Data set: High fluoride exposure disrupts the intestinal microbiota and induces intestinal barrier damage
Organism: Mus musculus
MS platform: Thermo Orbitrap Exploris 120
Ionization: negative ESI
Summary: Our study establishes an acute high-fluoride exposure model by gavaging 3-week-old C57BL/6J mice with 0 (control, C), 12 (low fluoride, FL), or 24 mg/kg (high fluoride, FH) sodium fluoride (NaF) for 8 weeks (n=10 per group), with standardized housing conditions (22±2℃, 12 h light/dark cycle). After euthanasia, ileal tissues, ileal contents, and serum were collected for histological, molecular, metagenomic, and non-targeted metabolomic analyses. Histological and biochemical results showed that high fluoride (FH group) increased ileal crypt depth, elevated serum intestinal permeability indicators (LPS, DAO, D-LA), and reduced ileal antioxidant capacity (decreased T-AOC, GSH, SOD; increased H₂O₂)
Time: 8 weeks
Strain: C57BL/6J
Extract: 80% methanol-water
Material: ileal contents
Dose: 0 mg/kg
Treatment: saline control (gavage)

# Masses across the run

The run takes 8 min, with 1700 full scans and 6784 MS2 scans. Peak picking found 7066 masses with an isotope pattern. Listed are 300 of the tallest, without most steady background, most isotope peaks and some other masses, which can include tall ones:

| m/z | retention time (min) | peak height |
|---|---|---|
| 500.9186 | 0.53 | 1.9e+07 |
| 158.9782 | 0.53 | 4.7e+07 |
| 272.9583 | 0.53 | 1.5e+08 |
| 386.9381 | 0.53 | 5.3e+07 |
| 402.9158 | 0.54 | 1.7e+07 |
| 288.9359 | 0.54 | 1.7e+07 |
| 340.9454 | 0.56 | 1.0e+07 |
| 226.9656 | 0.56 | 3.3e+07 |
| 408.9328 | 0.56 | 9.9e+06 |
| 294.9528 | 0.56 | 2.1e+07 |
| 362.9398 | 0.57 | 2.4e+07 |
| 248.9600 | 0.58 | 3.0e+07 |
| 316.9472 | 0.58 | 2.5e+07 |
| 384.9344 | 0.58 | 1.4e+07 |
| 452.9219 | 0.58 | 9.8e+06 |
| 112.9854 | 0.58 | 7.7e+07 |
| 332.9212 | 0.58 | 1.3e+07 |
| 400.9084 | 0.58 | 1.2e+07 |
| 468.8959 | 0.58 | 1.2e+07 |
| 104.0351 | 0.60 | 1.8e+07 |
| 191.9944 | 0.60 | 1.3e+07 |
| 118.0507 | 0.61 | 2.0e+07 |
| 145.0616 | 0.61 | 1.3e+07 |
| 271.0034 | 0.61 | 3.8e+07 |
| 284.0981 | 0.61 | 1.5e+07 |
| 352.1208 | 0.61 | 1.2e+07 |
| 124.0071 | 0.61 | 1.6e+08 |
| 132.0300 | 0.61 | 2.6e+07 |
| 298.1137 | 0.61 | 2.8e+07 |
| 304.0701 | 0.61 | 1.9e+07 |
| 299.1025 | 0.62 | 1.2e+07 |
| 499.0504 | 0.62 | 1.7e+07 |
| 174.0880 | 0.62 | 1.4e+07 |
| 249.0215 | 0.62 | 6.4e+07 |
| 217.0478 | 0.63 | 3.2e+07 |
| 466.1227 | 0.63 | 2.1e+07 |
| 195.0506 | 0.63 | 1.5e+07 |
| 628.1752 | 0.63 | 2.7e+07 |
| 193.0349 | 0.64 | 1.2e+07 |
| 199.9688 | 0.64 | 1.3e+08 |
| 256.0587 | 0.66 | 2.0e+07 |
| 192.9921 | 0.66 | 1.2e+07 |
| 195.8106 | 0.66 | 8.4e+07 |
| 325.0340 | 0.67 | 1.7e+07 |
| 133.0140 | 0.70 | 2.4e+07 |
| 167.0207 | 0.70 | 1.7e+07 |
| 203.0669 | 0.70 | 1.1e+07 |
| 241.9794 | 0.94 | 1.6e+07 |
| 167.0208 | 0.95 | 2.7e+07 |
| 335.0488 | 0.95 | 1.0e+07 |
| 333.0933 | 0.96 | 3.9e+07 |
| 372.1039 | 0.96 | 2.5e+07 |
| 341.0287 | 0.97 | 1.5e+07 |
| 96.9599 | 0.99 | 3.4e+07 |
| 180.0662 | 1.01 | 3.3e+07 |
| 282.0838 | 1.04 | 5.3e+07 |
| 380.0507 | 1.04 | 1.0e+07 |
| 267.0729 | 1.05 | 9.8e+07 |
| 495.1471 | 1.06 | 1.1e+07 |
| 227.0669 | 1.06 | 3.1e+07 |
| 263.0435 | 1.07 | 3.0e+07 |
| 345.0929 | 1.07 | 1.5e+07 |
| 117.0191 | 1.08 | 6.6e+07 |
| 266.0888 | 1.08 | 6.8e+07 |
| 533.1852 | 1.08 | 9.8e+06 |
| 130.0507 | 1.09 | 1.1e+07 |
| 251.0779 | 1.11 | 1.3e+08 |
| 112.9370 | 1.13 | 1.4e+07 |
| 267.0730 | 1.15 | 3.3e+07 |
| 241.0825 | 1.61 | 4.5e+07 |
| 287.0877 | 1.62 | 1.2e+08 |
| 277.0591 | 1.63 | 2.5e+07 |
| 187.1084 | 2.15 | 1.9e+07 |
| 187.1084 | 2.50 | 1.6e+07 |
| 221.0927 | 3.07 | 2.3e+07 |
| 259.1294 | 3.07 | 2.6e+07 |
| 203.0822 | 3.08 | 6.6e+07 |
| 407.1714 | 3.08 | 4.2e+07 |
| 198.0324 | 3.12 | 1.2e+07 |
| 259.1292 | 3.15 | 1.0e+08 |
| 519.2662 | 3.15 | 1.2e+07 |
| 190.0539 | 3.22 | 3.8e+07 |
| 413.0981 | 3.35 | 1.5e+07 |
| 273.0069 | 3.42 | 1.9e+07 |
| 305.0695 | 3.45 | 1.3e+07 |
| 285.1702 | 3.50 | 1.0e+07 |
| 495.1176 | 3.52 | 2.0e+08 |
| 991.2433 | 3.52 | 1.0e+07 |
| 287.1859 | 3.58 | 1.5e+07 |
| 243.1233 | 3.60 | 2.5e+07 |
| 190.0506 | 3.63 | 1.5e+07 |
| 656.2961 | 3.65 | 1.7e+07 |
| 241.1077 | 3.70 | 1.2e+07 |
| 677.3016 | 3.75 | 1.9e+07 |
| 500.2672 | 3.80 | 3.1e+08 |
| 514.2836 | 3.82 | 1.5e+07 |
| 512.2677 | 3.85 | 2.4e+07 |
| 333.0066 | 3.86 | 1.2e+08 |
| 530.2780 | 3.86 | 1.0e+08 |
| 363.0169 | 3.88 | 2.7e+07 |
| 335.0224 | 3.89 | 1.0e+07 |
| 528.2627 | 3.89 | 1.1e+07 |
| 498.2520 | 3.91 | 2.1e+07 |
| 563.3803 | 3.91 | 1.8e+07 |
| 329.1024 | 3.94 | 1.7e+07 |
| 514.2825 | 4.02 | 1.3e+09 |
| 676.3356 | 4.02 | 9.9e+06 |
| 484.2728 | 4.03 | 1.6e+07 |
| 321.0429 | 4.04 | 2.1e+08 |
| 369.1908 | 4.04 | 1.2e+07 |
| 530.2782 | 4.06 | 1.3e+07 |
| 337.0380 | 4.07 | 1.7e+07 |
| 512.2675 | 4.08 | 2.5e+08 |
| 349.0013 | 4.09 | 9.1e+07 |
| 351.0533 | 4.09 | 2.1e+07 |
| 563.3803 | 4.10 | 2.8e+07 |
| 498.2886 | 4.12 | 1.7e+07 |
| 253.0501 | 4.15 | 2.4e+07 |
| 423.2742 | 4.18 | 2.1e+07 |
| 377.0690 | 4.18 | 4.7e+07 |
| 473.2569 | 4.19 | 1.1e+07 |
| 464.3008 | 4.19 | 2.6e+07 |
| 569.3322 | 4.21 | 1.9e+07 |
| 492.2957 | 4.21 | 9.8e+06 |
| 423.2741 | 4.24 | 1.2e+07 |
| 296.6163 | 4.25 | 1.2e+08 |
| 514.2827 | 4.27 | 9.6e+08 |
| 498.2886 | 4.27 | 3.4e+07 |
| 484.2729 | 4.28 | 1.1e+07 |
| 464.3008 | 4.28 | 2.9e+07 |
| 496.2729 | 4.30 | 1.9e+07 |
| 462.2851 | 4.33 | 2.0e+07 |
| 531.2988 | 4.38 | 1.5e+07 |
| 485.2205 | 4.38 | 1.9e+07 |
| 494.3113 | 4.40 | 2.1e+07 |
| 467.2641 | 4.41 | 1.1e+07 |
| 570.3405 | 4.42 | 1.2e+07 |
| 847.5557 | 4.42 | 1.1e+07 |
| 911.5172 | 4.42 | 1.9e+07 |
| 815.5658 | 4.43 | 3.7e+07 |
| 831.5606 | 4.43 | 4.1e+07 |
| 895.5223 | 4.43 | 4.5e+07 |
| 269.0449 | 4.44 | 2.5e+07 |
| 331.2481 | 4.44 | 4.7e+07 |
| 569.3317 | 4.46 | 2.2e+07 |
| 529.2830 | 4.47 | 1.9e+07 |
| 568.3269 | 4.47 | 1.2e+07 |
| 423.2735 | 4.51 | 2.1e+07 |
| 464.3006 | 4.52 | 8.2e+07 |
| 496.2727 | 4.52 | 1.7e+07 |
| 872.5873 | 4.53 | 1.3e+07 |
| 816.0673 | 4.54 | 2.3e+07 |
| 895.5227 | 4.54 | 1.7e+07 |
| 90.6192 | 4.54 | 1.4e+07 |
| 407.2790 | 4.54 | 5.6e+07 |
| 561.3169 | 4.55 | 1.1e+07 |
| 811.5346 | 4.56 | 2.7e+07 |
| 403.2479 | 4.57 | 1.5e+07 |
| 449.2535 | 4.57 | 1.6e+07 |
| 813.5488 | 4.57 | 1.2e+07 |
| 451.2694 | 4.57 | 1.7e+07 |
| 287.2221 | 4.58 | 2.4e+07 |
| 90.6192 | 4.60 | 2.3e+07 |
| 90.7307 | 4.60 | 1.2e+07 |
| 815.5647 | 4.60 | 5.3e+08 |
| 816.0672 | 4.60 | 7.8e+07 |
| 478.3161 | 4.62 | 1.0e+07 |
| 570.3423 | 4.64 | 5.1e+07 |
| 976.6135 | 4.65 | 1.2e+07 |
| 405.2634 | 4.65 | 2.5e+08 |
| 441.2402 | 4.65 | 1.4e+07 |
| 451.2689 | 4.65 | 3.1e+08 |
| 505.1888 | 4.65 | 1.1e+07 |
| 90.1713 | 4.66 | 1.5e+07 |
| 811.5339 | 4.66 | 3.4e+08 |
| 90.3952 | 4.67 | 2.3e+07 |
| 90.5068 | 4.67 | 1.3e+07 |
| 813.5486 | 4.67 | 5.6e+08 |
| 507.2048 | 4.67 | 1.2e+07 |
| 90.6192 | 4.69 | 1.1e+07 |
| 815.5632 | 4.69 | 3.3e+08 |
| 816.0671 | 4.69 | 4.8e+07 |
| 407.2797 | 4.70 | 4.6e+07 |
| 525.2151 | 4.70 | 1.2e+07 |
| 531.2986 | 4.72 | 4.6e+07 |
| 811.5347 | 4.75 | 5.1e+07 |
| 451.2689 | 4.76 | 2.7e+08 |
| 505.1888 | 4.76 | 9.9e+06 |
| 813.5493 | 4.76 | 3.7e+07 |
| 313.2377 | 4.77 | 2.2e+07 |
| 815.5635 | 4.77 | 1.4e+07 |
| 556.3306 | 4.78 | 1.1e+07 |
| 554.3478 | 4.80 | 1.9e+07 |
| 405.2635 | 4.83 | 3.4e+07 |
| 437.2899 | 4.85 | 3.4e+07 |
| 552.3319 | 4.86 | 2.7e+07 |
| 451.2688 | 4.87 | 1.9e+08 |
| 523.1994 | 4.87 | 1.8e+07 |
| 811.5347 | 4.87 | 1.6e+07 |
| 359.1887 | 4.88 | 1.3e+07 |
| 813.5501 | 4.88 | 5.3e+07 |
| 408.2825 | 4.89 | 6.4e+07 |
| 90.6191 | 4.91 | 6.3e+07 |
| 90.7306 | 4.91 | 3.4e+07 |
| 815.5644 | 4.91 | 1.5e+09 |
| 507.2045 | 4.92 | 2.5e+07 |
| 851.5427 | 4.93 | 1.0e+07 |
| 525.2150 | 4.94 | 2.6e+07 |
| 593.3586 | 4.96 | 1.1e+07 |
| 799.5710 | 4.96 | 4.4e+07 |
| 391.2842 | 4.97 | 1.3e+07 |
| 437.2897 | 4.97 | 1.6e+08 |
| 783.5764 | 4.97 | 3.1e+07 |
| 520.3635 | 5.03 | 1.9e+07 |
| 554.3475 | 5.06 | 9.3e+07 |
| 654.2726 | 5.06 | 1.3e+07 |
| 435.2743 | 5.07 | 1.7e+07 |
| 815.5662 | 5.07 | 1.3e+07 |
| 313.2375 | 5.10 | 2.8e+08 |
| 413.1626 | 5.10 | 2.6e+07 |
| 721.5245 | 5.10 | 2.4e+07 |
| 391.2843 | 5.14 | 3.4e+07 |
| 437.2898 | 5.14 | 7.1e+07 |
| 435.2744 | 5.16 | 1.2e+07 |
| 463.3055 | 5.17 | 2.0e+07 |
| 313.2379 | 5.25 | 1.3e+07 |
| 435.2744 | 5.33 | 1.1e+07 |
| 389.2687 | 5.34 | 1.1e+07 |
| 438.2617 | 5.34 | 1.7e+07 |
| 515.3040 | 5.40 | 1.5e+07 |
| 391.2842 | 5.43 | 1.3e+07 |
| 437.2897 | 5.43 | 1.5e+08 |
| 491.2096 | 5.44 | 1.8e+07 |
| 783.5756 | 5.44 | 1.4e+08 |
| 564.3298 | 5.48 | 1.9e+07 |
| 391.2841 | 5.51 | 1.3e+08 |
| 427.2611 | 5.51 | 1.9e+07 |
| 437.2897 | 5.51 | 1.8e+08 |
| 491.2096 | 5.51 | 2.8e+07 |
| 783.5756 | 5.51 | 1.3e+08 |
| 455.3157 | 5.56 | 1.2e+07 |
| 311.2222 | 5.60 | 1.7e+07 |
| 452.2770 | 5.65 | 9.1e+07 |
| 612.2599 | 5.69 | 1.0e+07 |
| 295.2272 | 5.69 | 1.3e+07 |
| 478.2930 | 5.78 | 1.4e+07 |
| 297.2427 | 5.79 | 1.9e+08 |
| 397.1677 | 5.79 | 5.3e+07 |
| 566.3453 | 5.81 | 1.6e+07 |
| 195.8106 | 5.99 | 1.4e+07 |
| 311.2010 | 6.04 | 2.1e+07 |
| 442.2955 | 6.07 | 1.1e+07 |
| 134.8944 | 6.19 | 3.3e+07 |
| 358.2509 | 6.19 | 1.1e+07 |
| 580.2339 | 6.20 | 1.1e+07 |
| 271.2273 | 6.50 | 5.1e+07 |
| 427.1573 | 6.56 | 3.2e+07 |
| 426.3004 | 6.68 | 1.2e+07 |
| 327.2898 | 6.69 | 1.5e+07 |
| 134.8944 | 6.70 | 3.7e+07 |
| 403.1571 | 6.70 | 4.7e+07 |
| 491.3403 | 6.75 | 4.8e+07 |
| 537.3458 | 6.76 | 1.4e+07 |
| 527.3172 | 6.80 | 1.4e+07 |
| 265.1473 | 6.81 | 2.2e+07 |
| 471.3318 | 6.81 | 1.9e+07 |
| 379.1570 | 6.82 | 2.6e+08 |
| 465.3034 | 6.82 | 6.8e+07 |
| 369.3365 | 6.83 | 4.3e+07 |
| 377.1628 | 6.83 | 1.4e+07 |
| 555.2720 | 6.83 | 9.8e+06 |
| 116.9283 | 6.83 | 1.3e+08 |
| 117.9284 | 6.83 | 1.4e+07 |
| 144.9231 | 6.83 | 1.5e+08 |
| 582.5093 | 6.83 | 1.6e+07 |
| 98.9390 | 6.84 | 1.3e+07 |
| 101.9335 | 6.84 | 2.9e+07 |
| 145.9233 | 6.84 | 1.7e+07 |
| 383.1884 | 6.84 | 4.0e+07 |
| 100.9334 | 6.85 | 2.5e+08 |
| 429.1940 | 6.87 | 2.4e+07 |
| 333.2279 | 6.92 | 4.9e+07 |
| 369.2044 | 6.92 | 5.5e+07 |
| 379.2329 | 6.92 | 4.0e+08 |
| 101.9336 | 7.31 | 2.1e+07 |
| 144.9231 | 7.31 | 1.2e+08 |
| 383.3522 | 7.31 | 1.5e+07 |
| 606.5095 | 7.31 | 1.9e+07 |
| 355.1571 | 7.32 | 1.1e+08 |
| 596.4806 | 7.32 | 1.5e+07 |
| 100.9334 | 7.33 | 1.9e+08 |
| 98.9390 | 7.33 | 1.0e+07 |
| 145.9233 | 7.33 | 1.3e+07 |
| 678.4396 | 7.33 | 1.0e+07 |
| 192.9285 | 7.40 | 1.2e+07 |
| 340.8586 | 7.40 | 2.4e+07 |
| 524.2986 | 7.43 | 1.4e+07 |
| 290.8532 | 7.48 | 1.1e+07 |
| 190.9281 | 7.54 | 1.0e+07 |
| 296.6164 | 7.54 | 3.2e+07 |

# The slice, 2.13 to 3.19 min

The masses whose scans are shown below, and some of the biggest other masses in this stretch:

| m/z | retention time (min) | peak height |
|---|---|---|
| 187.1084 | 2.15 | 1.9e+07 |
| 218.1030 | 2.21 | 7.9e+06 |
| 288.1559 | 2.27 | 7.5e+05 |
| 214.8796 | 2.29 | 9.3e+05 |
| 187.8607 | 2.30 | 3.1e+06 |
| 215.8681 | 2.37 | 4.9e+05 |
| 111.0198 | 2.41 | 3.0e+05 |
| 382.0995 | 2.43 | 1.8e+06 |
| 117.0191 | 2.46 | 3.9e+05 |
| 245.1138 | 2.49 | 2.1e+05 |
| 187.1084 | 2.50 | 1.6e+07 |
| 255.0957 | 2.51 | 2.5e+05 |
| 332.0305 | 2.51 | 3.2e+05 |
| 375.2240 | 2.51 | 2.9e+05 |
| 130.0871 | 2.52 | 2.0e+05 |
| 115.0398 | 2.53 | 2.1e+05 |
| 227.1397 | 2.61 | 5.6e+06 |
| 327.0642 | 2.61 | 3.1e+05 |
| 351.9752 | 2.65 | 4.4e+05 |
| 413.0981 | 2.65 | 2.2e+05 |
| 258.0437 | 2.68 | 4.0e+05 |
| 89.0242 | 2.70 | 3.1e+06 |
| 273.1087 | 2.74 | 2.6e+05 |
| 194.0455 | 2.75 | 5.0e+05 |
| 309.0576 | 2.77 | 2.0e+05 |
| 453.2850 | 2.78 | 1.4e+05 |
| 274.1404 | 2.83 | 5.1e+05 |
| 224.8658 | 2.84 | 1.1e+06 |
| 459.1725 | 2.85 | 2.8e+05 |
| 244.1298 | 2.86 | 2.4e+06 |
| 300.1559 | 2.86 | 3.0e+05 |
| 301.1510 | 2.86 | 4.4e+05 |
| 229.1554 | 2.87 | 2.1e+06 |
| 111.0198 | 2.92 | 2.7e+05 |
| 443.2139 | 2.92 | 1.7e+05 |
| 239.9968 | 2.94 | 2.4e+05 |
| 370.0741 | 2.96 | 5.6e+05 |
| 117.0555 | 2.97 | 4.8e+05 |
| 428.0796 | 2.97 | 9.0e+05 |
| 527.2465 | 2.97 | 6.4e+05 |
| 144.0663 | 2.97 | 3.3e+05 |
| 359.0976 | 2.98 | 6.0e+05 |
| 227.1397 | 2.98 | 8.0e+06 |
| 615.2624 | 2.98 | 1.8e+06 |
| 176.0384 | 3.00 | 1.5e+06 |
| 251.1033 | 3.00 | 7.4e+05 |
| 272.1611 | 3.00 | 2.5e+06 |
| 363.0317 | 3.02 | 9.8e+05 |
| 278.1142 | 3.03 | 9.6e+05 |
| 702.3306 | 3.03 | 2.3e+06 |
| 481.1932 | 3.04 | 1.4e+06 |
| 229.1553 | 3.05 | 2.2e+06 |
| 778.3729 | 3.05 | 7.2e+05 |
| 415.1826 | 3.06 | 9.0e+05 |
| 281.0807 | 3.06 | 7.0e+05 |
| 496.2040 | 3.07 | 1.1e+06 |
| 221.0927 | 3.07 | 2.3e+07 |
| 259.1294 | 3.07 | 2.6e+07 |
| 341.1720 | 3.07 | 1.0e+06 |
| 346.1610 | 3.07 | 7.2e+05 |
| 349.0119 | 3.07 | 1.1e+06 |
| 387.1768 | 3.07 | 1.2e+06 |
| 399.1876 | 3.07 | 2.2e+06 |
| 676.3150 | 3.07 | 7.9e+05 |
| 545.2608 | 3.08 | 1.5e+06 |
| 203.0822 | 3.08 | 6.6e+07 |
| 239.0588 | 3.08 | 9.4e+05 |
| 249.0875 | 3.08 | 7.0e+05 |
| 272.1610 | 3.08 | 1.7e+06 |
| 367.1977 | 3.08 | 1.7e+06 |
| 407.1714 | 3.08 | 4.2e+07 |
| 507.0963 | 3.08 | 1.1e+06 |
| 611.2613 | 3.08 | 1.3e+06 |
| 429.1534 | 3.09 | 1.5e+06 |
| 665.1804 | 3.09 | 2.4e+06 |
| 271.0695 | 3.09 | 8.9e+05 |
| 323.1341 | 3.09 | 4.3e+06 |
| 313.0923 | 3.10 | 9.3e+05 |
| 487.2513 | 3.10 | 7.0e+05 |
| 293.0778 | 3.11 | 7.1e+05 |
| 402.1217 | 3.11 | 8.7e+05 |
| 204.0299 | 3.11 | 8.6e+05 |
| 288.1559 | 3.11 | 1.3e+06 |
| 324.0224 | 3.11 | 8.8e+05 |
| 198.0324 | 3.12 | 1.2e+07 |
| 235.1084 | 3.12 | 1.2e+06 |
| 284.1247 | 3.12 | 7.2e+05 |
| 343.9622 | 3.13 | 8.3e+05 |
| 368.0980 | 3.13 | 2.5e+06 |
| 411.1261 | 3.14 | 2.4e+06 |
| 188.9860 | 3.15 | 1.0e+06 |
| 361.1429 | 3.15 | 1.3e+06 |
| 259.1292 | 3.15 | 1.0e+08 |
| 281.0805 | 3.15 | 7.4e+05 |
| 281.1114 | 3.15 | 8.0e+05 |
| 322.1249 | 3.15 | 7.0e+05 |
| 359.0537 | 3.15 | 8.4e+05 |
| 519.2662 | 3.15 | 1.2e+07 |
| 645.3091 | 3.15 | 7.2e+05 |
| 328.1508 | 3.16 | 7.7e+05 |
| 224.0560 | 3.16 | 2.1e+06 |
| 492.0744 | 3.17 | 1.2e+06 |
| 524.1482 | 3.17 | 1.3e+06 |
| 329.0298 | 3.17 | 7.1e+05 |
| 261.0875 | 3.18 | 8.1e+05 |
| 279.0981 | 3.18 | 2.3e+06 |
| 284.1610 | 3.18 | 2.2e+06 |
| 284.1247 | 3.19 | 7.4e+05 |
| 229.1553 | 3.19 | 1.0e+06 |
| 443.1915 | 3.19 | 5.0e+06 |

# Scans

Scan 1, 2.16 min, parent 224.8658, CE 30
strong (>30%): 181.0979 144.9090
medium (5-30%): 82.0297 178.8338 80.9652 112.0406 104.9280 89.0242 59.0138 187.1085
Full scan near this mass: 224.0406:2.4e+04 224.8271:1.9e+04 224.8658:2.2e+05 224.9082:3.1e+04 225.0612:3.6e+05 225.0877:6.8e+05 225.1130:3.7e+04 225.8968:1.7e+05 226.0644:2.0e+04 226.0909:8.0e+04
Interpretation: Losses from the precursor: SO3 to 144.9090. The spectrum may be mixed.

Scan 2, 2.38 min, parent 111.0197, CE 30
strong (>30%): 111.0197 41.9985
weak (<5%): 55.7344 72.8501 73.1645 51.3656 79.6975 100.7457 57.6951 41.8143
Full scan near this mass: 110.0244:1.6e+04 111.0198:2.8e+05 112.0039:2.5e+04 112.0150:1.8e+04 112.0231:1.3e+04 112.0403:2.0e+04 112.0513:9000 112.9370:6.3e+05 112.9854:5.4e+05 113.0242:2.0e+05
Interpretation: Likely formula C4H4N2O2 ([M-H]-, ion C4H3N2O2-). A better scan would help confirm this.
Peak formulas, by exact mass: m/z 41.9985 CNO- (loss of C3H3NO); m/z 111.0197 precursor

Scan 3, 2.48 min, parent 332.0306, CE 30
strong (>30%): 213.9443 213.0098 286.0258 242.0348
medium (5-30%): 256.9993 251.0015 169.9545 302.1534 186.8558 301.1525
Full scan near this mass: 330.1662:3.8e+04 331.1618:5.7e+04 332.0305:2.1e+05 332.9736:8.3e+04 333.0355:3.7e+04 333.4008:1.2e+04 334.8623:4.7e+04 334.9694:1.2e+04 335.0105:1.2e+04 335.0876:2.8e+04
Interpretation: Losses from the precursor: CH2O2 to 286.0258, C2H5NO2 to 256.9993.

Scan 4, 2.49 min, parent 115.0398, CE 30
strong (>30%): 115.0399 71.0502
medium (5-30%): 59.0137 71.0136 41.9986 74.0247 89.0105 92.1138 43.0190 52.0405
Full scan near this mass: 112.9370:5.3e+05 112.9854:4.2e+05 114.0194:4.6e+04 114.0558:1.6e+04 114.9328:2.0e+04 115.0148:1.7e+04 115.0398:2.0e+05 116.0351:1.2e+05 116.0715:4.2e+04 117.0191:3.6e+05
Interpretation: Likely formula C5H8O3 ([M-H]-, ion C5H7O3-).
Peak formulas, by exact mass: m/z 43.0190 C2H3O- (loss of C3H4O2); m/z 59.0137 C2H3O2- (loss of C3H4O); m/z 71.0136 C3H3O2- (loss of C2H4O); m/z 71.0502 C4H7O- (loss of CO2); m/z 115.0399 precursor
Chance of each structure for C5H8O3 [M-H]-: 5-oxopentanoate, O=CCCCC(=O)O, p=0.34; something else, p=0.66

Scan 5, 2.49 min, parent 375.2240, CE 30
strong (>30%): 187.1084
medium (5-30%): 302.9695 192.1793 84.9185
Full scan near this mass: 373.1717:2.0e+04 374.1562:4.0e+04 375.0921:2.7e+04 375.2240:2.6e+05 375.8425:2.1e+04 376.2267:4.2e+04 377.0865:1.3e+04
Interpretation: Best ion formula, uncertain: C16H31N4O6-.
Peak formulas, by exact mass: m/z 187.1084 C8H15N2O3-

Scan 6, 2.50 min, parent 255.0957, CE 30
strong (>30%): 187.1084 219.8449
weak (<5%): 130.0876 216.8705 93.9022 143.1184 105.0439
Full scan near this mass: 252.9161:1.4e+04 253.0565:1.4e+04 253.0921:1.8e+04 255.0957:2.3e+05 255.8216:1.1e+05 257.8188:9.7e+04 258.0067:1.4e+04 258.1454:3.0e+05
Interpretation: Likely formula C8H16N2O3 ([M-H+HCOONa]-, ion C9H16N2NaO5-). Likely class: Carboxylic acids and derivatives. This ion alone may not settle the call.
Peak formulas, by exact mass: m/z 130.0876 C6H12NO2-; m/z 187.1084 C8H15N2O3- (loss of CHNaO2)

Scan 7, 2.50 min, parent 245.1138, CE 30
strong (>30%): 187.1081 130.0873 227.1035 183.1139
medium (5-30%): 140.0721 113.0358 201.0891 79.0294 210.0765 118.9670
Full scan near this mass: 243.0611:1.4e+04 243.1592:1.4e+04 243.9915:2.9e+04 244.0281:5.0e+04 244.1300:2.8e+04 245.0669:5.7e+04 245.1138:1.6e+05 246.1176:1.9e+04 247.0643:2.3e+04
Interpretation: Likely formula C10H18N2O5 ([M-H]-, ion C10H17N2O5-). Likely class: Carboxylic acids and derivatives.
Peak formulas, by exact mass: m/z 79.0294 C4H3N2-; m/z 113.0358 C4H5N2O2-; m/z 130.0873 C6H12NO2-; m/z 140.0721 C7H10NO2-; m/z 183.1139 C9H15N2O2- (loss of CH2O3); m/z 187.1081 C8H15N2O3- (loss of C2H2O2); m/z 210.0765 C10H12NO4- (loss of H2O + NH3); m/z 227.1035 C10H15N2O4- (loss of H2O)
Chance of each structure for C10H18N2O5 [M-H]-: Asp-Ile, CCC(C)C(NC(=O)C(N)CC(=O)O)C(=O)O, p=0.06; aspartylleucine, CC(C)CC(NC(=O)C(N)CC(=O)O)C(=O)O, p=0.04; something else, p=0.90

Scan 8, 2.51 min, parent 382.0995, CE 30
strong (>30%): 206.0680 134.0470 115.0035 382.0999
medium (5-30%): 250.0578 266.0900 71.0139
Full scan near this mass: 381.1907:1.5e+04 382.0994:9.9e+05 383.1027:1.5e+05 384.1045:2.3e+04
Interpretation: Putatively S-N6-succinyladenosine (C14H17N5O8, [M-H]-): O=C(O)CC(Nc1ncnc2c1ncn2C1OC(CO)C(O)C1O)C(=O)O. Belongs to Purine nucleosides.
Peak formulas, by exact mass: m/z 115.0035 C4H3O4-; m/z 134.0470 C5H4N5- deprotonated adenine; m/z 206.0680 C8H8N5O2-; m/z 250.0578 C9H8N5O4-; m/z 266.0900 C12H14N2O5-•; m/z 382.0999 precursor

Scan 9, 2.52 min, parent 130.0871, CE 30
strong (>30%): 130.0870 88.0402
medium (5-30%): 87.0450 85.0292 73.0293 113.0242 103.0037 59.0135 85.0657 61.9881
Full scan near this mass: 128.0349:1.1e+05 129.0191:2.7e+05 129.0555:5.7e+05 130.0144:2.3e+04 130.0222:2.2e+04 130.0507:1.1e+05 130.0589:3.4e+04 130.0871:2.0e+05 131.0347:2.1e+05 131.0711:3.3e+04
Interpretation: Ion formula C6H12NO2-; adduct and structure open. Likely class: Carboxylic acids and derivatives.
Peak formulas, by exact mass: m/z 59.0135 C2H3O2- (loss of C4H9N); m/z 73.0293 C3H5O2- (loss of C3H7N); m/z 85.0292 C4H5O2- (loss of C2H7N); m/z 85.0657 C5H9O- (loss of CH3NO); m/z 87.0450 C4H7O2- (loss of C2H5N); m/z 88.0402 C3H6NO2- (loss of C3H6); m/z 130.0870 precursor

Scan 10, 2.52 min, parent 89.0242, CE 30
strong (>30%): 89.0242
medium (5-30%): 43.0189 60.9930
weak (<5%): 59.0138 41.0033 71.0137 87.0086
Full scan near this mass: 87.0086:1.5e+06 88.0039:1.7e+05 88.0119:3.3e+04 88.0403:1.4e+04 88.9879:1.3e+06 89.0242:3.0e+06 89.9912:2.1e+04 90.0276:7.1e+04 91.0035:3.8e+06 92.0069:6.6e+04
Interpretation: Ion formula C3H5O3-; adduct and structure open. May be an in-source fragment.
Peak formulas, by exact mass: m/z 41.0033 C2HO- (loss of CH4O2); m/z 43.0189 C2H3O- (loss of CH2O2); m/z 59.0138 C2H3O2- (loss of CH2O); m/z 60.9930 CHO3- (loss of C2H4); m/z 71.0137 C3H3O2- (loss of H2O); m/z 89.0242 precursor

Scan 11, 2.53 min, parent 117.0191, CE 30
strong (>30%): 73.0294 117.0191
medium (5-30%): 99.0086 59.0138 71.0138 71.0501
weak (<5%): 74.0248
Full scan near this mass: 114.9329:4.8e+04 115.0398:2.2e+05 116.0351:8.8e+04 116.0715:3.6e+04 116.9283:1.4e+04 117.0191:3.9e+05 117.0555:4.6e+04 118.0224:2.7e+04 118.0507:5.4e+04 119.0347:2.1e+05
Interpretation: Ion formula C4H5O4-; adduct and structure open.
Peak formulas, by exact mass: m/z 59.0138 C2H3O2- (loss of C2H2O2); m/z 71.0138 C3H3O2- (loss of CH2O2); m/z 73.0294 C3H5O2- (loss of CO2); m/z 99.0086 C4H3O3- (loss of H2O); m/z 117.0191 precursor

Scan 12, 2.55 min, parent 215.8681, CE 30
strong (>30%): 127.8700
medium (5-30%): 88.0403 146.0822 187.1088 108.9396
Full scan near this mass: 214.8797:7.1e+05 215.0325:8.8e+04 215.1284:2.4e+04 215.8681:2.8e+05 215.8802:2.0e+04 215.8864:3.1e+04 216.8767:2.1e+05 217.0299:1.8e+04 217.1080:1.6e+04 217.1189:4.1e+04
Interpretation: Unknown.

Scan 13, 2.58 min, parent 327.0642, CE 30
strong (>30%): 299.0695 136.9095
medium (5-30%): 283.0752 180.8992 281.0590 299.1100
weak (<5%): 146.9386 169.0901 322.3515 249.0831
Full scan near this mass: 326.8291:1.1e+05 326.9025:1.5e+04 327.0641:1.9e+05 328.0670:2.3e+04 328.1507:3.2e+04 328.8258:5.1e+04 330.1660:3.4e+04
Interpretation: Losses from the precursor: CO to 299.0695, CO2 to 283.0752, CH2O2 to 281.0590.

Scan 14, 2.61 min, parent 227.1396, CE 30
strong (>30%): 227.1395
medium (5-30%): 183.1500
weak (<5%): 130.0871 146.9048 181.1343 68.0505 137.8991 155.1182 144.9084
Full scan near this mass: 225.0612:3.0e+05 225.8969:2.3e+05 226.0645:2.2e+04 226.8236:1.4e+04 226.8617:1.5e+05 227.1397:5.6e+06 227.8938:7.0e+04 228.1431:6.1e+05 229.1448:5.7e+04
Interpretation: Ion formula C11H19N2O3-; adduct and structure open. Likely class: Carboxylic acids and derivatives.
Peak formulas, by exact mass: m/z 68.0505 C4H6N-; m/z 130.0871 C6H12NO2- (loss of C5H7NO); m/z 155.1182 C8H15N2O- (loss of C3H4O2); m/z 181.1343 C10H17N2O- (loss of CH2O2); m/z 183.1500 C10H19N2O- (loss of CO2); m/z 227.1395 precursor

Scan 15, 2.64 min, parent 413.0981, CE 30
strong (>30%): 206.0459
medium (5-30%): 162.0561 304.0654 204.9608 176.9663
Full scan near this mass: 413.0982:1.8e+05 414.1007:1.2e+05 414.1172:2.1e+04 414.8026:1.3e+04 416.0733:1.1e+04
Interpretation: The ion at 206.0459 would be the monomer if this is a proton-bound dimer.

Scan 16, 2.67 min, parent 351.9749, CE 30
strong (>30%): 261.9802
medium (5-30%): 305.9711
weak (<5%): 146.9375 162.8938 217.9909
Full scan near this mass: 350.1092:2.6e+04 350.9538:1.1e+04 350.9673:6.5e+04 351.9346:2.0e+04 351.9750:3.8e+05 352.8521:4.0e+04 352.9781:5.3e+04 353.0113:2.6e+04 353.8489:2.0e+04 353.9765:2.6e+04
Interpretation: Reads as inorganic or metal-containing ion.

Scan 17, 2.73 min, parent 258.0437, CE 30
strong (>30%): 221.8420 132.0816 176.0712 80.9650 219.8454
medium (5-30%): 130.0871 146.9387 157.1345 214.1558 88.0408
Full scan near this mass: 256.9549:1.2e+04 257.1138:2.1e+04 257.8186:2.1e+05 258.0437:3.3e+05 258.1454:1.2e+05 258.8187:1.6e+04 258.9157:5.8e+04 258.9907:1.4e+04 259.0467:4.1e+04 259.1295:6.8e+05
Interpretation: Not annotated. The spectrum may be mixed.

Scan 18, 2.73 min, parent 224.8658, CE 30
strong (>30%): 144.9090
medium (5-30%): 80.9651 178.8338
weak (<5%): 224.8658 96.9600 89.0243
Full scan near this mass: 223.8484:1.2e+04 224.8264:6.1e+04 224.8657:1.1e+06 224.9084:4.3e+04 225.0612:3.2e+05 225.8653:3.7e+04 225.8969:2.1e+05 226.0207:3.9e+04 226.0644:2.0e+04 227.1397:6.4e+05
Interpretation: Reads as inorganic or metal-containing ion.

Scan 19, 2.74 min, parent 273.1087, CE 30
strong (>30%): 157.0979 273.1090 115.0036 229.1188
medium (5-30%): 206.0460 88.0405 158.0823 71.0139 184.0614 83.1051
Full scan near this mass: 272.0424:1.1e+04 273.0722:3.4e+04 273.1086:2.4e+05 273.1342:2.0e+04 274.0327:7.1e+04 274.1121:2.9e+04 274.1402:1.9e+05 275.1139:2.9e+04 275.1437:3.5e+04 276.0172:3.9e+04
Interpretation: Ion formula C11H17N2O6-; adduct and structure open.
Peak formulas, by exact mass: m/z 71.0139 C3H3O2-; m/z 88.0405 C3H6NO2-; m/z 115.0036 C4H3O4-; m/z 157.0979 C7H13N2O2-; m/z 158.0823 C7H12NO3-; m/z 184.0614 C8H10NO4- (loss of C3H7NO2); m/z 206.0460 C10H8NO4-; m/z 229.1188 C10H17N2O4- (loss of CO2); m/z 273.1090 precursor

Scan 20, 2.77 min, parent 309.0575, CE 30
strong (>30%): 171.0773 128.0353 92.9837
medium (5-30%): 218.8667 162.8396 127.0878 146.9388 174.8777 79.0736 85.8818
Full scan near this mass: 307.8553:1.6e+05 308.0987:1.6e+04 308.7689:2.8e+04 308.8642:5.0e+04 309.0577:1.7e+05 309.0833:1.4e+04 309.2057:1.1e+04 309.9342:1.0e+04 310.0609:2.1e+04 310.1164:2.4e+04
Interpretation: Likely formula C10H18N2O5S2 ([M-H]-, ion C10H17N2O5S2-). Likely class: Carboxylic acids and derivatives.
Peak formulas, by exact mass: m/z 127.0878 C6H11N2O-; m/z 128.0353 C5H6NO3-; m/z 171.0773 C7H11N2O3-
Chance of each structure for C10H18N2O5S2 [M-H]-: CSCSCC(NC(=O)CCC(N)C(=O)O)C(=O)O (in silico), p=0.16; CCSSCC(NC(=O)CCC(N)C(=O)O)C(=O)O (in silico), p=0.04; something else, p=0.80

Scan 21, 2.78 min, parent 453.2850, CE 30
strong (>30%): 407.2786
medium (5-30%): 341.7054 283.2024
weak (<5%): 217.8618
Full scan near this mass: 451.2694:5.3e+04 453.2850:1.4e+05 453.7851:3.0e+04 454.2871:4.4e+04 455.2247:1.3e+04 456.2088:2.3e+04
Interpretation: Ion formula C25H41O7-; adduct and structure open. Likely class: Steroids and steroid derivatives.
Peak formulas, by exact mass: m/z 407.2786 C24H39O5- (loss of CH2O2)

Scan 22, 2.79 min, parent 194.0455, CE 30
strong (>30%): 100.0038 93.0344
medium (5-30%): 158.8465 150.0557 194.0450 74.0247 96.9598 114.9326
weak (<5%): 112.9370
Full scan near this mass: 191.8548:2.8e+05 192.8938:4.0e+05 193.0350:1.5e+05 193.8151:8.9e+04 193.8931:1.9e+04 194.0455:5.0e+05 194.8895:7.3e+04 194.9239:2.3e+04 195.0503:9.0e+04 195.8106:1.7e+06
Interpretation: Neutral formula C9H9NO4 ([M-H]-); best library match 4-Hydroxyhippuric acid, SMILES OC(=O)CNC(=O)c1ccc(O)cc1. Belongs to Benzenoids > Benzene and substituted derivatives.
Peak formulas, by exact mass: m/z 74.0247 C2H4NO2- glycinate; m/z 93.0344 C6H5O-; m/z 100.0038 C3H2NO3- (loss of C6H6O); m/z 150.0557 C8H8NO2- (loss of CO2); m/z 194.0450 precursor

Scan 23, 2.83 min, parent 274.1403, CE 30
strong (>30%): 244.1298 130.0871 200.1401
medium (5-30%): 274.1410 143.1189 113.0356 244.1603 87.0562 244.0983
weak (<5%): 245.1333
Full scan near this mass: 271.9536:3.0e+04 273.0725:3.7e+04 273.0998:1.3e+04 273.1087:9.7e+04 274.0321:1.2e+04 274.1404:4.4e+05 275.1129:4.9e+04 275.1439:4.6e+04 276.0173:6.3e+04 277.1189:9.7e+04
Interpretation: Likely formula C11H21N3O5 ([M-H]-, ion C11H20N3O5-). Likely class: Carboxylic acids and derivatives.
Peak formulas, by exact mass: m/z 87.0562 C3H7N2O-; m/z 113.0356 C4H5N2O2-; m/z 130.0871 C6H12NO2-; m/z 143.1189 C7H15N2O-; m/z 200.1401 C9H18N3O2- (loss of C2H2O3); m/z 244.1298 C10H18N3O4- (loss of CH2O); m/z 274.1410 precursor
Chance of each structure for C11H21N3O5 [M-H]-: Ser-Gly-Ile, CCC(C)C(NC(=O)CNC(=O)C(N)CO)C(=O)O, p=0.08; Ser-Gly-Leu, CC(C)CC(NC(=O)CNC(=O)C(N)CO)C(=O)O, p=0.05; something else, p=0.87

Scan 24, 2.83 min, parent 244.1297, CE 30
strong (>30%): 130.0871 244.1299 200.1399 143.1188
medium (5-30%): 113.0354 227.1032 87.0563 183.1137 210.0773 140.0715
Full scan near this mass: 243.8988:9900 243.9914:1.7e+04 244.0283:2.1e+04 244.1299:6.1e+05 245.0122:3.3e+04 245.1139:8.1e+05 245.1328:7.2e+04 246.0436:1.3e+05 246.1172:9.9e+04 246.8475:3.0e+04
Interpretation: Ion formula C10H18N3O4-; adduct and structure open. Likely class: Carboxylic acids and derivatives.
Peak formulas, by exact mass: m/z 87.0563 C3H7N2O-; m/z 113.0354 C4H5N2O2-; m/z 130.0871 C6H12NO2-; m/z 140.0715 C7H10NO2-; m/z 143.1188 C7H15N2O-; m/z 183.1137 C9H15N2O2- (loss of CH3NO2); m/z 200.1399 C9H18N3O2- (loss of CO2); m/z 227.1032 C10H15N2O4- (loss of NH3); m/z 244.1299 precursor

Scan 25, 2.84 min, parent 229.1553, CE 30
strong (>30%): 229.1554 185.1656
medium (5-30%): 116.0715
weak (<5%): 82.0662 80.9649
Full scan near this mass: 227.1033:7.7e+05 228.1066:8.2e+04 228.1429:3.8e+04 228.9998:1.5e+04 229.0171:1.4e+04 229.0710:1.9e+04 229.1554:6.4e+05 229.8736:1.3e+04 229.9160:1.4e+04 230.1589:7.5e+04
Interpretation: Likely formula C11H22N2O3 ([M-H]-, ion C11H21N2O3-). Likely class: Carboxylic acids and derivatives.
Peak formulas, by exact mass: m/z 82.0662 C5H8N-; m/z 116.0715 C5H10NO2-; m/z 185.1656 C10H21N2O- (loss of CO2); m/z 229.1554 precursor
Chance of each structure for C11H22N2O3 [M-H]-: Leucylvaline, CC(C)CC(N)C(=O)NC(C(=O)O)C(C)C, p=0.27; H-Ile-Val-OH, CCC(C)C(N)C(=O)NC(C(=O)O)C(C)C, p=0.12; something else, p=0.61

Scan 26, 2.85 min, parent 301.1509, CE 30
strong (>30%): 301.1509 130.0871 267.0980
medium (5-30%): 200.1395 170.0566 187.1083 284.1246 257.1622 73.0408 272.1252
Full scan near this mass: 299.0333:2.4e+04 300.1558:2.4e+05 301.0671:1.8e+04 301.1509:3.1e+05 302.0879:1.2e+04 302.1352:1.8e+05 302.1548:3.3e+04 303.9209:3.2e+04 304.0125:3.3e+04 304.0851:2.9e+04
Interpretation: Likely formula C12H22N4O5 ([M-H]-, ion C12H21N4O5-). Likely class: Polypeptides.
Peak formulas, by exact mass: m/z 73.0408 C2H5N2O-; m/z 130.0871 C6H12NO2-; m/z 170.0566 C6H8N3O3-; m/z 187.1083 C8H15N2O3-; m/z 200.1395 C9H18N3O2-; m/z 257.1622 C11H21N4O3- (loss of CO2); m/z 272.1252 C11H18N3O5- (loss of CH3N); m/z 284.1246 C12H18N3O5- (loss of NH3); m/z 301.1509 precursor

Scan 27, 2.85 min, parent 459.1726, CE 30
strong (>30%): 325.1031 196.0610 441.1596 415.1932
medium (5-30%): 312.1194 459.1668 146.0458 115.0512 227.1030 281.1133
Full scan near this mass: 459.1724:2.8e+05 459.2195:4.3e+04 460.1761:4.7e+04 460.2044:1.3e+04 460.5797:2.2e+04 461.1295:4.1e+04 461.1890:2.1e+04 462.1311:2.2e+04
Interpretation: Likely formula C18H28N4O10 ([M-H]-, ion C18H27N4O10-). Likely class: Polypeptides.
Peak formulas, by exact mass: m/z 115.0512 C4H7N2O2-; m/z 146.0458 C5H8NO4-; m/z 196.0610 C9H10NO4-; m/z 227.1030 C10H15N2O4-; m/z 281.1133 C13H17N2O5-; m/z 312.1194 C13H18N3O6-; m/z 325.1031 C14H17N2O7-
Chance of each structure for C18H28N4O10 [M-H]-: CC(=O)NCC(=O)NC(CC(=O)O)C(=O)NC(C(=O)NC(CCC(=O)O)C(=O)O)C(C)C, p=0.44; something else, p=0.56

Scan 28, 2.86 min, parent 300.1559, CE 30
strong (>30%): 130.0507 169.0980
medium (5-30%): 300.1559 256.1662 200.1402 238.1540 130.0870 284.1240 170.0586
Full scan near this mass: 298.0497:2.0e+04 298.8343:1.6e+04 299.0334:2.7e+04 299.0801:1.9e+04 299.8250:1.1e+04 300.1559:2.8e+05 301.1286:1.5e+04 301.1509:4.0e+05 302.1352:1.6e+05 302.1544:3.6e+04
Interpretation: Ion formula C13H22N3O5-; adduct and structure open. Likely class: Carboxylic acids and derivatives.
Peak formulas, by exact mass: m/z 130.0507 C5H8NO3-; m/z 130.0870 C6H12NO2-; m/z 169.0980 C8H13N2O2-; m/z 200.1402 C9H18N3O2-; m/z 256.1662 C12H22N3O3- (loss of CO2); m/z 284.1240 C12H18N3O5- (loss of CH4); m/z 300.1559 precursor

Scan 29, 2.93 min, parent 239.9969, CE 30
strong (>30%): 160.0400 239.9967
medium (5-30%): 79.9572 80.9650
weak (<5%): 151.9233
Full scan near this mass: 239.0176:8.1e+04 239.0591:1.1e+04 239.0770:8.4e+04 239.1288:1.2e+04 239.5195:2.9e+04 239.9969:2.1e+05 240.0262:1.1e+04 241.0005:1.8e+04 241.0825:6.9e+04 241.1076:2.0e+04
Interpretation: Likely formula C9H7NO5S ([M-H]-, ion C9H6NO5S-).
Peak formulas, by exact mass: m/z 80.9650 HO3S-; m/z 160.0400 C9H6NO2- (loss of SO3); m/z 239.9967 precursor
Chance of each structure for C9H7NO5S [M-H]-: (8-hydroxyquinolin-5-yl) hydrogen sulfate, O=S(=O)(O)Oc1ccc(O)c2ncccc12, p=0.15; 2,8-Quinolinediol 2-sulfate, O=S(=O)(O)Oc1ccc2cccc(O)c2n1, p=0.05; something else, p=0.80

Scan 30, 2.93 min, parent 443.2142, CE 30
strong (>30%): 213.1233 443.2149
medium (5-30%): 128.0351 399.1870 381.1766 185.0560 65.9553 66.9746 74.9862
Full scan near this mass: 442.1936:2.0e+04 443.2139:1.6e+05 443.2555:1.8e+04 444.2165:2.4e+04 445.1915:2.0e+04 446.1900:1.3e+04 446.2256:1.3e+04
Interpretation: Likely formula C19H32N4O8 ([M-H]-, ion C19H31N4O8-).
Peak formulas, by exact mass: m/z 128.0351 C5H6NO3-; m/z 185.0560 C7H9N2O4-; m/z 213.1233 C10H17N2O3-; m/z 381.1766 C17H25N4O6- (loss of C2H6O2); m/z 399.1870 C17H27N4O7- (loss of C2H4O); m/z 443.2149 precursor

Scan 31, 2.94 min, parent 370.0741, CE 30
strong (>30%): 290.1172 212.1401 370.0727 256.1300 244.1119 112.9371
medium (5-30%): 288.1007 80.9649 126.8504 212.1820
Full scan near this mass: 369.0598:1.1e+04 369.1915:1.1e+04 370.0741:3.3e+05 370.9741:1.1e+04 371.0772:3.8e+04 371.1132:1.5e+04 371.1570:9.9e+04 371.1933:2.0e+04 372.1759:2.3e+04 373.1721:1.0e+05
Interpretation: Losses from the precursor: SO3 to 290.1172. Formula candidates: C11H20N3O7S2- 0.67. The first would be C11H21N3O7S2 as [M-H]-. If C11H20N3O7S2-: peaks explained: 290.1172 C11H20N3O4S-, 256.1300 C11H18N3O4-, 244.1119 C10H18N3O2S-, 212.1401 C10H18N3O2-, 112.9371 HO3S2-, 80.9649 HO3S-.

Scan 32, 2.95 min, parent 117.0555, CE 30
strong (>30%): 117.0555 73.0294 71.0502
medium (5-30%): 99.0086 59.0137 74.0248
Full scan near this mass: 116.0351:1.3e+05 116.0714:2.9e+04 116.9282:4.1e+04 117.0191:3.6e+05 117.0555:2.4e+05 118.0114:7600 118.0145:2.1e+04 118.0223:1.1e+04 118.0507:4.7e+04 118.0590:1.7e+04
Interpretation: Ion formula C5H9O3-; adduct and structure open.
Peak formulas, by exact mass: m/z 59.0137 C2H3O2- (loss of C3H6O); m/z 71.0502 C4H7O- (loss of CH2O2); m/z 73.0294 C3H5O2- (loss of C2H4O); m/z 117.0555 precursor

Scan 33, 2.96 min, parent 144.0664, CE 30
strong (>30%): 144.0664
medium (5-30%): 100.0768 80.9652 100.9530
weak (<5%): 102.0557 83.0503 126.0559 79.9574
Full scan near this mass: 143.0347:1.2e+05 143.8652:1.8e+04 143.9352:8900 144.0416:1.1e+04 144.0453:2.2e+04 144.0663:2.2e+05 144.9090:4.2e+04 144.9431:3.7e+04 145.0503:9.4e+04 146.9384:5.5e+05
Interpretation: Likely formula C6H11NO3 ([M-H]-, ion C6H10NO3-).
Peak formulas, by exact mass: m/z 83.0503 C5H7O- (loss of CH3NO2); m/z 100.0768 C5H10NO- (loss of CO2); m/z 102.0557 C4H8NO2- (loss of C2H2O); m/z 126.0559 C6H8NO2- (loss of H2O); m/z 144.0664 precursor
Chance of each structure for C6H11NO3 [M-H]-: 4-acetamidobutanoate, CC(=O)NCCCC(=O)O, p=0.16; something else, p=0.84

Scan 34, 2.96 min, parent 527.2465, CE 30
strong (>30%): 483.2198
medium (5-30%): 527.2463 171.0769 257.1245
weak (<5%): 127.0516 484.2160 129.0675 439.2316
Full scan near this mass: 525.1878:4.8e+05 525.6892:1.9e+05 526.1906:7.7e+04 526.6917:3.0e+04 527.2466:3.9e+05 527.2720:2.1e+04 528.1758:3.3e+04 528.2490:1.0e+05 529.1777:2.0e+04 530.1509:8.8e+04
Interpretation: Likely formula C22H36N6O9 ([M-H]-, ion C22H35N6O9-). Likely class: Polypeptides.
Peak formulas, by exact mass: m/z 127.0516 C5H7N2O2-; m/z 171.0769 C7H11N2O3-; m/z 483.2198 C20H31N6O8- (loss of C2H4O); m/z 527.2463 precursor

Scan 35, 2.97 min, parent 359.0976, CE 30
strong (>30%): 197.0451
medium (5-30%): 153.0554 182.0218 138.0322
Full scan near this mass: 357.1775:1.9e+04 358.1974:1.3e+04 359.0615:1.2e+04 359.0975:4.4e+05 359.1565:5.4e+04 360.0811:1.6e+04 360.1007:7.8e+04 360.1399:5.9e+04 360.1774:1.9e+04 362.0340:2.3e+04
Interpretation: Likely formula C15H20O10 ([M-H]-, ion C15H19O10-).
Peak formulas, by exact mass: m/z 138.0322 C7H6O3-•; m/z 153.0554 C8H9O3-; m/z 182.0218 C8H6O5-•; m/z 197.0451 C9H9O5-
Chance of each structure for C15H20O10 [M-H]-: Glucosyringic acid, COc1cc(C(=O)O)cc(OC)c1OC1OC(CO)C(O)C(O)C1O, p=0.19; something else, p=0.81

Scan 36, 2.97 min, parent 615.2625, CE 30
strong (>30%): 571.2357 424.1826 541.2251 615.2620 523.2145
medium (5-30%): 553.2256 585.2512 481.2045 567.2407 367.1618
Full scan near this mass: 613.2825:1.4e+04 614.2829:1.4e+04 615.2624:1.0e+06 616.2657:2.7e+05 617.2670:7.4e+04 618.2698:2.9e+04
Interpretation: Ion formula C25H39N6O12-; adduct and structure open.
Peak formulas, by exact mass: m/z 367.1618 C16H23N4O6-; m/z 481.2045 C20H29N6O8-; m/z 523.2145 C22H31N6O9- (loss of C3H8O3); m/z 541.2251 C22H33N6O10- (loss of C3H6O2); m/z 553.2256 C23H33N6O10- (loss of C2H6O2); m/z 567.2407 C24H35N6O10- (loss of CH4O2); m/z 571.2357 C23H35N6O11- (loss of C2H4O); m/z 585.2512 C24H37N6O11- (loss of CH2O); m/z 615.2620 precursor

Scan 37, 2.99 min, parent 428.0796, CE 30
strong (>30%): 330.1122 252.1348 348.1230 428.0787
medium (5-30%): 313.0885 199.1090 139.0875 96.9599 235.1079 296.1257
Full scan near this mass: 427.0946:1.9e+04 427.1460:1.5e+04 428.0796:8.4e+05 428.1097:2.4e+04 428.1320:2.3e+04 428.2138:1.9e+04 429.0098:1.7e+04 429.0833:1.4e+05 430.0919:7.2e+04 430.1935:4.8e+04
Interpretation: Losses from the precursor: SO3 to 348.1230. Formula candidates: C13H22N3O9S2- 0.28.

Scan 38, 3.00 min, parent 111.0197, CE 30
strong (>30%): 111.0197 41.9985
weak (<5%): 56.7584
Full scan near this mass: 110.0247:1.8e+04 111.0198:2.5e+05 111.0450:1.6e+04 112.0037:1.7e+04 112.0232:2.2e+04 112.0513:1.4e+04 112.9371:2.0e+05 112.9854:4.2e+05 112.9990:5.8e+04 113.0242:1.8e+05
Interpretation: Ion formula C4H3N2O2-; adduct and structure open. A better scan would help confirm this.
Peak formulas, by exact mass: m/z 41.9985 CNO- (loss of C3H3NO); m/z 111.0197 precursor
Chance of each structure for C4H4N2O2 [M-H]-: Uracil, O=c1cc[nH]c(=O)[nH]1, p=0.32; something else, p=0.68

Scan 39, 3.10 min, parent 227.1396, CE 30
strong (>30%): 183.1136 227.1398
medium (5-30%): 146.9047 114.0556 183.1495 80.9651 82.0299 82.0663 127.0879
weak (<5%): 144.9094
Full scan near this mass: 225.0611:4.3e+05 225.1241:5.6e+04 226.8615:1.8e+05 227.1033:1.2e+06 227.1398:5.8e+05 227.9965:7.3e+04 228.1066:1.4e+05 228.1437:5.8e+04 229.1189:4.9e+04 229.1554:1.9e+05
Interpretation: Ion formula C11H19N2O3-; adduct and structure open. Likely class: Carboxylic acids and derivatives.
Peak formulas, by exact mass: m/z 82.0299 C4H4NO-; m/z 82.0663 C5H8N-; m/z 114.0556 C5H8NO2-; m/z 127.0879 C6H11N2O-; m/z 183.1136 C9H15N2O2- (loss of C2H4O); m/z 183.1495 C10H19N2O- (loss of CO2); m/z 227.1398 precursor

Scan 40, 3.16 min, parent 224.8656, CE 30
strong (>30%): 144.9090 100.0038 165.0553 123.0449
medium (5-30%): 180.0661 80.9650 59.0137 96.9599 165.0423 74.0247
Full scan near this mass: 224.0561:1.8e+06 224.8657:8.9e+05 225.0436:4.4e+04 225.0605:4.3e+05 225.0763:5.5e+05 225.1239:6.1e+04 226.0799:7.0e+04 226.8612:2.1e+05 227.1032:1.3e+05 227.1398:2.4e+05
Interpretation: Reads as inorganic or metal-containing ion. A better scan would help confirm this. The spectrum may be mixed.

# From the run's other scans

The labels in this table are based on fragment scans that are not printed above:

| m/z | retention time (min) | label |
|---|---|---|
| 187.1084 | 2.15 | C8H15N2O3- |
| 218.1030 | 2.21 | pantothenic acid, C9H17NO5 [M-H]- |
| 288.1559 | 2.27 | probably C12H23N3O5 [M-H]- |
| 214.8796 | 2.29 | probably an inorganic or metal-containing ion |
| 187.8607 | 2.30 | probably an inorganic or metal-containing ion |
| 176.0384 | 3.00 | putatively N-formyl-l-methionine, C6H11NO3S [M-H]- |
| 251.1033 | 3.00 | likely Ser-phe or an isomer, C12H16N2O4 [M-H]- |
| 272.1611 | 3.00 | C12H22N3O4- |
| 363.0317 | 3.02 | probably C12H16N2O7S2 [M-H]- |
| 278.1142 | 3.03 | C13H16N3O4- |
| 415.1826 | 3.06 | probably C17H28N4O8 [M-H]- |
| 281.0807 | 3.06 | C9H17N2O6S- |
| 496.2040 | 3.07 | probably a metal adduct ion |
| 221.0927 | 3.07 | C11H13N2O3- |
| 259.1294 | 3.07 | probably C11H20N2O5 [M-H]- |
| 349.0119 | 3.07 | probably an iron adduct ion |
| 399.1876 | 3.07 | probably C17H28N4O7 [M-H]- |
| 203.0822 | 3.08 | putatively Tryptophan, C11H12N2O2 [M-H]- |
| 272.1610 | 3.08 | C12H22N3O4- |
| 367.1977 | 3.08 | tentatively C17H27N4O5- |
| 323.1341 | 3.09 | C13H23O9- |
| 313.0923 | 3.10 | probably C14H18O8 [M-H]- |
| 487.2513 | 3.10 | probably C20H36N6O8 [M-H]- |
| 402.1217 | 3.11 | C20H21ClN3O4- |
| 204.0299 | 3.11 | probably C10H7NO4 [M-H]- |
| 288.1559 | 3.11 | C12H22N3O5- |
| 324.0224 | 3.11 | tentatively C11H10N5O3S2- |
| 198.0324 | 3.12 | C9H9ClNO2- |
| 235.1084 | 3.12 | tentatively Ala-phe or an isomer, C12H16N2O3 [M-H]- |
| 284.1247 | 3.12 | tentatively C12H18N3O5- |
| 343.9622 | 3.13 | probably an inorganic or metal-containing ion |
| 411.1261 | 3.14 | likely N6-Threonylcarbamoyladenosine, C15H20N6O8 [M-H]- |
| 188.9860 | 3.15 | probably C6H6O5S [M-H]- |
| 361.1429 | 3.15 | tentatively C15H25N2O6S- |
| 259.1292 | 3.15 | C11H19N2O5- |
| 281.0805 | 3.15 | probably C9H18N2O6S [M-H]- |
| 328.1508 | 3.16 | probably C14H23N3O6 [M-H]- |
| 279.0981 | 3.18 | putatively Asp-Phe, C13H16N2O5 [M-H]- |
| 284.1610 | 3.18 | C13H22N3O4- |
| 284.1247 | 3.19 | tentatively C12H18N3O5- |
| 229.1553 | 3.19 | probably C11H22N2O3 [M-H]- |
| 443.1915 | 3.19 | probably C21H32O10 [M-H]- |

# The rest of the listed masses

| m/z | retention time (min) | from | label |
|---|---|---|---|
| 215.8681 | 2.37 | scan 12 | unknown |
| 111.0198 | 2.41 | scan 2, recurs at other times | probably C4H4N2O2 [M-H]- (perhaps background, or a peak's tail) |
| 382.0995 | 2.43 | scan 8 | putatively S-N6-succinyladenosine, C14H17N5O8 [M-H]- |
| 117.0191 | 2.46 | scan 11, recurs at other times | C4H5O4- (perhaps background, or a peak's tail) |
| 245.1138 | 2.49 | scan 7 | probably C10H18N2O5 [M-H]- |
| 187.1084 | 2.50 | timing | probably [M-H]- of the molecule that gives 255.0957 (C8H16N2O3) |
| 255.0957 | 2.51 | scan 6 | probably C8H16N2O3 [M-H+HCOONa]- |
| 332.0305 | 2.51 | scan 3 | unknown |
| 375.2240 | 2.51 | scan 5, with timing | probably [2M-H]- of the molecule that gives 255.0957 (C8H16N2O3) |
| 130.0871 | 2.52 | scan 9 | C6H12NO2- |
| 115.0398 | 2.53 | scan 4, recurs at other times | probably C5H8O3 [M-H]- (perhaps background, or a peak's tail) |
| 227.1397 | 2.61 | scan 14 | C11H19N2O3- |
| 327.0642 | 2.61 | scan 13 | unknown |
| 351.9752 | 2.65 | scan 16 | probably an inorganic or metal-containing ion |
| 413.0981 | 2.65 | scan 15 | unknown |
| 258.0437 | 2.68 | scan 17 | unknown |
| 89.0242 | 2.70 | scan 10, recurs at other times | C3H5O3- (perhaps background, or a peak's tail) |
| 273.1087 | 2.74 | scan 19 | C11H17N2O6- |
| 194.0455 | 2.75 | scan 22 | putatively 4-Hydroxyhippuric acid, C9H9NO4 [M-H]- |
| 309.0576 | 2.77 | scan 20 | probably C10H18N2O5S2 [M-H]- |
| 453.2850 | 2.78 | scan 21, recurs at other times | C25H41O7- (perhaps background, or a peak's tail) |
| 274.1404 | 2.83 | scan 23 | probably C11H21N3O5 [M-H]- |
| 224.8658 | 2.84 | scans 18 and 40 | probably an inorganic or metal-containing ion |
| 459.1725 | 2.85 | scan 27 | probably C18H28N4O10 [M-H]- |
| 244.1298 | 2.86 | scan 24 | C10H18N3O4- |
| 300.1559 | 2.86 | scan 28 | C13H22N3O5- |
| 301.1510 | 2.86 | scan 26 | probably C12H22N4O5 [M-H]- |
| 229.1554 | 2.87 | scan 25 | probably C11H22N2O3 [M-H]- |
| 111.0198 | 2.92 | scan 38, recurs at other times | probably C4H3N2O2- (perhaps background, or a peak's tail) |
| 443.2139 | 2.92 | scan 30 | probably C19H32N4O8 [M-H]- |
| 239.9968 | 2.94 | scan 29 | probably C9H7NO5S [M-H]- |
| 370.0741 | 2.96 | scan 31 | unknown |
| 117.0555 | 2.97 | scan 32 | C5H9O3- |
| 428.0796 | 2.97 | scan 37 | unknown |
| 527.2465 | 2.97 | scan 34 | probably C22H36N6O9 [M-H]- |
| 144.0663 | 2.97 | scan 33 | probably C6H11NO3 [M-H]- |
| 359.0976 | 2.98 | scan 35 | probably C15H20O10 [M-H]- |
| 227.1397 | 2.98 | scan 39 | C11H19N2O3- |
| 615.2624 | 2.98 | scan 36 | C25H39N6O12- |
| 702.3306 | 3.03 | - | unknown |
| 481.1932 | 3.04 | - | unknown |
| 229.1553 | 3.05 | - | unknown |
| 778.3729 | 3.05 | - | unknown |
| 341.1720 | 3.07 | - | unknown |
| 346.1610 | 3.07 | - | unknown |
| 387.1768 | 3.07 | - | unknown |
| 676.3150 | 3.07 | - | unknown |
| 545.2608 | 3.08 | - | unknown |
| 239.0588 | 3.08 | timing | probably [M+Cl]- of the molecule that gives 203.0822 (putatively Tryptophan) |
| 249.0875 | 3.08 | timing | probably [M+HCOO]- of the molecule that gives 203.0822 (putatively Tryptophan) |
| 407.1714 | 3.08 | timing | probably [2M-H]- of the molecule that gives 203.0822 (putatively Tryptophan) |
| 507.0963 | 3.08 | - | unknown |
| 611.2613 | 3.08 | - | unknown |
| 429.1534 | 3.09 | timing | probably [2M+Na-2H]- of the molecule that gives 203.0822 (putatively Tryptophan) |
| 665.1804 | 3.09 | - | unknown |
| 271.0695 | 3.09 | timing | probably [M-H+HCOONa]- of the molecule that gives 203.0822 (putatively Tryptophan) |
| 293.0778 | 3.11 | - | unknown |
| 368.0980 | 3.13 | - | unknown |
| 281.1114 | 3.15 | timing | probably [M+Na-2H]- of the molecule that gives 259.1292 (C11H20N2O5) |
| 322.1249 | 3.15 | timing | probably [M+NO3]- of the molecule that gives 259.1292 (C11H20N2O5) |
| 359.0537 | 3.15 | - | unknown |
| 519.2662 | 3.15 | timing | probably [2M-H]- of the molecule that gives 259.1292 (C11H20N2O5) |
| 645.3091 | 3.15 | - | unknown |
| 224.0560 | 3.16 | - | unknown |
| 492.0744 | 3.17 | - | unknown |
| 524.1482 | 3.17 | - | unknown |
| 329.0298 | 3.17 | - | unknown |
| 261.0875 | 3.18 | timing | probably [M-H-H2O]- of the molecule that gives 279.0981 (putatively Asp-Phe) |

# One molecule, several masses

- At 2.51 min, 3 masses probably come from one molecule, C8H16N2O3: 255.0957 [M-H+HCOONa]-, 187.1084 [M-H]- and 375.2240 [2M-H]-.
- At 3.08 min, 6 masses probably come from one molecule, putatively Tryptophan (C11H12N2O2): 203.0822 [M-H]-, 249.0875 [M+HCOO]-, 239.0588 [M+Cl]-, 271.0695 [M-H+HCOONa]-, 407.1714 [2M-H]- and 429.1534 [2M+Na-2H]-.
- At 3.15 min, 4 masses probably come from one molecule, C11H20N2O5: 259.1292 [M-H]-, 322.1249 [M+NO3]-, 281.1114 [M+Na-2H]- and 519.2662 [2M-H]-.
- At 3.18 min, 2 masses probably come from one molecule, putatively Asp-Phe (C13H16N2O5): 279.0981 [M-H]- and 261.0875 [M-H-H2O]-.